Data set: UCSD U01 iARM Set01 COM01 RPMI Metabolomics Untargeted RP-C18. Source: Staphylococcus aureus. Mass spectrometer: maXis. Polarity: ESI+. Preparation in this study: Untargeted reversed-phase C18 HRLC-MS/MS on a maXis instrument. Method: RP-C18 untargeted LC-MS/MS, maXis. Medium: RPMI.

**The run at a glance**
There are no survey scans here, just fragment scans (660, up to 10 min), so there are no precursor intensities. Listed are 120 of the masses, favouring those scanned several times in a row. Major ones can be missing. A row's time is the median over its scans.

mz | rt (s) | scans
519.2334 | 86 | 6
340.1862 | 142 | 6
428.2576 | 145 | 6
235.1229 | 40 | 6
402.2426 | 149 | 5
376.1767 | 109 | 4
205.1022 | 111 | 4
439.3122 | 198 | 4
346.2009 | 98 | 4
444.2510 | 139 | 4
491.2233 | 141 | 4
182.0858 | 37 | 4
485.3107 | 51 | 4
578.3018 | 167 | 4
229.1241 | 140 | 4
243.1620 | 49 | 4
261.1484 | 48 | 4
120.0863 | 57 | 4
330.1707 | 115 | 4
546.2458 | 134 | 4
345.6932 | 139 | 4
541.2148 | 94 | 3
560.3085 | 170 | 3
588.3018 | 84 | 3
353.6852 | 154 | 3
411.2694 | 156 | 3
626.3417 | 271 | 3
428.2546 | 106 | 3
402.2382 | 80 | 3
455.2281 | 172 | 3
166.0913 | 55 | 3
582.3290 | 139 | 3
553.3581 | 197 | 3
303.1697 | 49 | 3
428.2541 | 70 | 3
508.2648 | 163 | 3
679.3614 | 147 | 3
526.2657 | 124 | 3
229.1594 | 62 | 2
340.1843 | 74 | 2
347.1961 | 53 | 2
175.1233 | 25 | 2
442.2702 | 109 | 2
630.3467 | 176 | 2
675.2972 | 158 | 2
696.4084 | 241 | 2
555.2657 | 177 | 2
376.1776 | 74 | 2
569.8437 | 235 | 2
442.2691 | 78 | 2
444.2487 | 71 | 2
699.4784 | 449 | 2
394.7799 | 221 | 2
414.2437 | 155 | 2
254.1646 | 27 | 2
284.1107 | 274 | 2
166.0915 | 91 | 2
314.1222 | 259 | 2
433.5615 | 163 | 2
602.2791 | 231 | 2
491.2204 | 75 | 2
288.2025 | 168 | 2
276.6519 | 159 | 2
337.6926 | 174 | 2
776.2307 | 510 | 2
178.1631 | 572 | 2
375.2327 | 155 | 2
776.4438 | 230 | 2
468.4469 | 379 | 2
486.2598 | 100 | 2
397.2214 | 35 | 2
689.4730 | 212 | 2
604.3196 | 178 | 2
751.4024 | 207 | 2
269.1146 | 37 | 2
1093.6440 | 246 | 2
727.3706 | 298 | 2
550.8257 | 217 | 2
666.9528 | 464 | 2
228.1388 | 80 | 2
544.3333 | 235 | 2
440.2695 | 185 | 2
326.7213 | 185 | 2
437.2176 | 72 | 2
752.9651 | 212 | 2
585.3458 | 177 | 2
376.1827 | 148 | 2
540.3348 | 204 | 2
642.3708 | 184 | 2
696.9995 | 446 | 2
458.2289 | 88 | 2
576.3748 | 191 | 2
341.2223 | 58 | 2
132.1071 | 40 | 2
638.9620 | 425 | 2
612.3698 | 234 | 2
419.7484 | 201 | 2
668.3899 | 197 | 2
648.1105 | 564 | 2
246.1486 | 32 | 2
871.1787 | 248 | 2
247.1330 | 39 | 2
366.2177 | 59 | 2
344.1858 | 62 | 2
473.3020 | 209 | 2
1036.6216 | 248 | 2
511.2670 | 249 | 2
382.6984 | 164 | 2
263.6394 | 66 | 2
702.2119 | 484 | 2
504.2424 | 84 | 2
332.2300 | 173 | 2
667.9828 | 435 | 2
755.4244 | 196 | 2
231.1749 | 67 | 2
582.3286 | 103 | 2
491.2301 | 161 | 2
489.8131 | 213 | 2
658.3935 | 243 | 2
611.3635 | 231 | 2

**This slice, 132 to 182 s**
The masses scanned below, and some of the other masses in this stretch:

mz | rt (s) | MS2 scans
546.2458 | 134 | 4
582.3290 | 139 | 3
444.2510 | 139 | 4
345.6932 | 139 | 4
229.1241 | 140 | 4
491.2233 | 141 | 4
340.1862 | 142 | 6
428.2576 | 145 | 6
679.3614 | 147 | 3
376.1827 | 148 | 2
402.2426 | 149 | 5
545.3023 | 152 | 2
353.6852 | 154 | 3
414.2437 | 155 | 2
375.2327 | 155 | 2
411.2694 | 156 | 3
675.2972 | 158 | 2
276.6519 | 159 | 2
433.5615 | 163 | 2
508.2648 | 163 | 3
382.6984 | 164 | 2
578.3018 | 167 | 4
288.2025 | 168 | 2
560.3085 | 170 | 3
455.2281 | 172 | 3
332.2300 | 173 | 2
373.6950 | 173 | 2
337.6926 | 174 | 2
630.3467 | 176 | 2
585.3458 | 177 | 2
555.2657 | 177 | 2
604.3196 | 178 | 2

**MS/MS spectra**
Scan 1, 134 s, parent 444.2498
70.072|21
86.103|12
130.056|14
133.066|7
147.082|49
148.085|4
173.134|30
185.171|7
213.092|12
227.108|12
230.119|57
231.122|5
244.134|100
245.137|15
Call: C19H34N5O7+; most likely C19H33N5O7 as [M+H]+. No structure assigned. This scan alone may not settle the call.
Ranked candidates for C19H33N5O7 [M+H]+: 0.10 CCC(C)C(NC(=O)C(N)CO)C(=O)N1CCCC1C(=O)NC(CCC(N)=O)C(=O)O (in silico); 0.05 CC(C)CC(NC(=O)C(N)CO)C(=O)N1CCCC1C(=O)NC(CCC(N)=O)C(=O)O (in silico); 0.85 something else
Peak formulas, by exact mass: 244.134 = C15H18NO2+; 230.119 = C14H16NO2+; 227.108 = C15H15O2+; 213.092 = C14H13O2+; 173.134 = C13H17+; 147.082 = C10H11O+; 133.066 = C9H9O+

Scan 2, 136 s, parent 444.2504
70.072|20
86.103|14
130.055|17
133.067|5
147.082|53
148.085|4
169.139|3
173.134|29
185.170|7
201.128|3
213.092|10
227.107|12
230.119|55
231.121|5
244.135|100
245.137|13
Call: C19H34N5O7+; most likely C19H33N5O7 as [M+H]+. No structure assigned. This scan alone may not settle the call.
Ranked candidates for C19H33N5O7 [M+H]+: 0.09 CCC(C)C(NC(=O)C(N)CO)C(=O)N1CCCC1C(=O)NC(CCC(N)=O)C(=O)O (in silico); 0.05 CC(C)CC(NC(=O)C(N)CO)C(=O)N1CCCC1C(=O)NC(CCC(N)=O)C(=O)O (in silico); 0.86 something else
Peak formulas, by exact mass: 244.135 = C15H18NO2+; 230.119 = C14H16NO2+; 227.107 = C15H15O2+; 213.092 = C14H13O2+; 173.134 = C13H17+; 147.082 = C10H11O+

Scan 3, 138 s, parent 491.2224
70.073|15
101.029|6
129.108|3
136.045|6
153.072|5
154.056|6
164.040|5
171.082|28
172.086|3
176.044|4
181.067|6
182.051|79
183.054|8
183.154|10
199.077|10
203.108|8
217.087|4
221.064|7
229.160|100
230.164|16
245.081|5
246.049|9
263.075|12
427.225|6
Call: Ion formula probably C20H35N4O8S+. This scan alone may not settle the call.
Peak formulas, by exact mass: 217.087 = C13H13O3+; 153.072 = C9H13S+

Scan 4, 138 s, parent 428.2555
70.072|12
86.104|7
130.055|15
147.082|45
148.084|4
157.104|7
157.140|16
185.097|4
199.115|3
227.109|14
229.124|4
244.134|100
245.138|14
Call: Ion formula probably C19H34N5O6+. Much of the strong signal is not assigned to this ion.

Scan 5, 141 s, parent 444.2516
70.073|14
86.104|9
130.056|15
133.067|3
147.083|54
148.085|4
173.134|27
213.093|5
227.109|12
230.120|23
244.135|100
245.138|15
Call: C19H34N5O7+; most likely C19H33N5O7 as [M+H]+. No structure assigned. This scan alone may not settle the call.
Ranked candidates for C19H33N5O7 [M+H]+: 0.10 CCC(C)C(NC(=O)C(N)CO)C(=O)N1CCCC1C(=O)NC(CCC(N)=O)C(=O)O (in silico); 0.05 CC(C)CC(NC(=O)C(N)CO)C(=O)N1CCCC1C(=O)NC(CCC(N)=O)C(=O)O (in silico); 0.85 something else
Peak formulas, by exact mass: 244.135 = C15H18NO2+; 230.120 = C14H16NO2+; 227.109 = C15H15O2+; 213.093 = C14H13O2+; 173.134 = C13H17+

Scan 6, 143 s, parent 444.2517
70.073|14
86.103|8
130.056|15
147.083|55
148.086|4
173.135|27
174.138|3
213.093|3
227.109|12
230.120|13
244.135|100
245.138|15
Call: C19H34N5O7+; most likely C19H33N5O7 as [M+H]+. No structure assigned. This scan alone may not settle the call.
Ranked candidates for C19H33N5O7 [M+H]+: 0.10 CCC(C)C(NC(=O)C(N)CO)C(=O)N1CCCC1C(=O)NC(CCC(N)=O)C(=O)O (in silico); 0.05 CC(C)CC(NC(=O)C(N)CO)C(=O)N1CCCC1C(=O)NC(CCC(N)=O)C(=O)O (in silico); 0.85 something else
Peak formulas, by exact mass: 244.135 = C15H18NO2+; 230.120 = C14H16NO2+; 227.109 = C15H15O2+

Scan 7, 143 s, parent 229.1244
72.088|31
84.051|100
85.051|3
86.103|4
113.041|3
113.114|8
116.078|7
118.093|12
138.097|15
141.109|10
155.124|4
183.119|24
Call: Ion formula probably C12H21O2S+. The call may need more than this one scan. Much of the strong signal is not assigned to this ion.

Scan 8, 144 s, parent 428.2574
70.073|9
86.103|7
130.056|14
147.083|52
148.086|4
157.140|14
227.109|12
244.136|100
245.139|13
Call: Ion formula probably C19H34N5O6+.

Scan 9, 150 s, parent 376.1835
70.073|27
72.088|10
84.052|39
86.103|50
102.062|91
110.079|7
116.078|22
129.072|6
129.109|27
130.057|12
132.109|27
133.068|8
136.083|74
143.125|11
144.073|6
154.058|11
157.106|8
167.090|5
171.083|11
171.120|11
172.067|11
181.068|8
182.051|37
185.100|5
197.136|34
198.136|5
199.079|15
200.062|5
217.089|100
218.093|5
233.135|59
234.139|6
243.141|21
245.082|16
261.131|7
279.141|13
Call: Ion formula probably C19H26N3O5+. This scan alone may not settle the call. Much of the strong signal is not assigned to this ion.

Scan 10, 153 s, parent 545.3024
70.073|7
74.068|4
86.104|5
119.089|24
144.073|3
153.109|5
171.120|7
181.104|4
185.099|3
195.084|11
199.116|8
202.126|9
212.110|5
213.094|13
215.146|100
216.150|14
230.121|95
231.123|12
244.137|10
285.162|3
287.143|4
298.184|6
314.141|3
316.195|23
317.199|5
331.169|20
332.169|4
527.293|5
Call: Formula candidates: C25H45N4O7S+, score 0.11.

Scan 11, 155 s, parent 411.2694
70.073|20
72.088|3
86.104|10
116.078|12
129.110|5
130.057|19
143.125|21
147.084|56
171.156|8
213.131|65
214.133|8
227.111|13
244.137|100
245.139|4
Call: Formula candidates: C22H39N2O3S+, score 0.12.

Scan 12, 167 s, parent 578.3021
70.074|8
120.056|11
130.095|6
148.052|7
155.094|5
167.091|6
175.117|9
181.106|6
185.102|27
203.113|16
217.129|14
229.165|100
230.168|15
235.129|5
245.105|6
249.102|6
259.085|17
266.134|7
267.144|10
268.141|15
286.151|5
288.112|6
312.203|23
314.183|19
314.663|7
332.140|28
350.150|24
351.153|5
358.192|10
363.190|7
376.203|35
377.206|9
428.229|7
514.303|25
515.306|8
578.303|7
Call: Ion formula probably C24H44N5O11+. This ion alone may not settle the call.
Peak formulas, by exact mass: 578.303 = precursor; 376.203 = C11H30N5O9+; 363.190 = C14H27N4O7+; 358.192 = C11H28N5O8+; 350.150 = C8H24N5O10+; 332.140 = C8H22N5O9+; 266.134 = C9H20N3O6+; 249.102 = C16H13N2O+; 235.129 = C9H19N2O5+; 229.165 = C10H21N4O2+; 217.129 = C8H17N4O3+; 203.113 = C7H15N4O3+; 185.102 = C7H13N4O2+; 167.091 = C6H15O5+; 155.094 = C6H11N4O+; 148.052 = C7H6N3O+; 120.056 = C6H6N3+

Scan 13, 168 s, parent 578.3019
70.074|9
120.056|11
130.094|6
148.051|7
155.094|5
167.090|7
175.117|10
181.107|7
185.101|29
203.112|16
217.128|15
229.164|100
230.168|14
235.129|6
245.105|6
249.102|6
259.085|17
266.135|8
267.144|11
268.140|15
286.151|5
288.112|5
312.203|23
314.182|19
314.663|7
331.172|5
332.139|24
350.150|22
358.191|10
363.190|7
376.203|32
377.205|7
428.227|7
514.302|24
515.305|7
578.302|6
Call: Ion formula probably C24H44N5O11+. This ion alone may not settle the call.
Peak formulas, by exact mass: 578.302 = precursor; 376.203 = C11H30N5O9+; 363.190 = C14H27N4O7+; 358.191 = C11H28N5O8+; 350.150 = C8H24N5O10+; 332.139 = C8H22N5O9+; 266.135 = C9H20N3O6+; 249.102 = C16H13N2O+; 235.129 = C9H19N2O5+; 229.164 = C10H21N4O2+; 217.128 = C8H17N4O3+; 203.112 = C7H15N4O3+; 181.107 = C7H17O5+; 155.094 = C6H11N4O+; 148.051 = C7H6N3O+; 120.056 = C6H6N3+

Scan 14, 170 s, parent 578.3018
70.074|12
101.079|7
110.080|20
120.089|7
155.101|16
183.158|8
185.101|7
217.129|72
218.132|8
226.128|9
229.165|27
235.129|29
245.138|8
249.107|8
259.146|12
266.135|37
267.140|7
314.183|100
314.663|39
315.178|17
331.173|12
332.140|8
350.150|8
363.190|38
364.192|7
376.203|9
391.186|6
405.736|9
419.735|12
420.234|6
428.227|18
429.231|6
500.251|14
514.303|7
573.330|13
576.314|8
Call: Ion formula probably C24H44N5O11+. This ion alone may not settle the call.
Peak formulas, by exact mass: 391.186 = C15H27N4O8+; 376.203 = C11H30N5O9+; 363.190 = C14H27N4O7+; 350.150 = C8H24N5O10+; 332.140 = C8H22N5O9+; 266.135 = C9H20N3O6+; 249.107 = C9H17N2O6+; 235.129 = C9H19N2O5+; 229.165 = C10H21N4O2+; 217.129 = C8H17N4O3+

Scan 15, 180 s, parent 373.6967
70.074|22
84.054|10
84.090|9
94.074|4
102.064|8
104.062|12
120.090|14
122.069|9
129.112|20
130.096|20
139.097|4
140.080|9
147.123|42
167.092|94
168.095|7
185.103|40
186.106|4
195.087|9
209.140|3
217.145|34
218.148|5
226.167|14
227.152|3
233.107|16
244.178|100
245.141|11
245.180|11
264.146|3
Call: Fragments with one fitting formula: 130.096 C5H12N3O+, 129.112 C5H13N4+.

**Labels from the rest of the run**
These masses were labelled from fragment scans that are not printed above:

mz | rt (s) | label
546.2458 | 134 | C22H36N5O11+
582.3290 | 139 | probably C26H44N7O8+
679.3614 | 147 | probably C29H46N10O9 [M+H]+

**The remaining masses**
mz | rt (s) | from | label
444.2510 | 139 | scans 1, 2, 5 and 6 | probably C19H33N5O7 [M+H]+
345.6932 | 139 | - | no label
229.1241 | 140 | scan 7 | tentatively C12H21O2S+ (the spectrum may be mixed)
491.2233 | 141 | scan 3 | tentatively C20H35N4O8S+
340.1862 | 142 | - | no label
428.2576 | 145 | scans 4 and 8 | tentatively C19H34N5O6+ (the spectrum may be mixed)
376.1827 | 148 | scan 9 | tentatively C19H26N3O5+ (the spectrum may be mixed)
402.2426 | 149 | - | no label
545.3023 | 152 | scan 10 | no label
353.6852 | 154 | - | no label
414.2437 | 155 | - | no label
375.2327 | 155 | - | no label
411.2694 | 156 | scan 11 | no label
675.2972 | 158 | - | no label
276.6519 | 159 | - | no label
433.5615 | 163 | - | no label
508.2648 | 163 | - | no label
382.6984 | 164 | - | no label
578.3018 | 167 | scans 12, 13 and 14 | tentatively C24H44N5O11+
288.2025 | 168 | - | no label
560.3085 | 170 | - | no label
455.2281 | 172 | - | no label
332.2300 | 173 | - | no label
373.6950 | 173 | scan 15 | no label
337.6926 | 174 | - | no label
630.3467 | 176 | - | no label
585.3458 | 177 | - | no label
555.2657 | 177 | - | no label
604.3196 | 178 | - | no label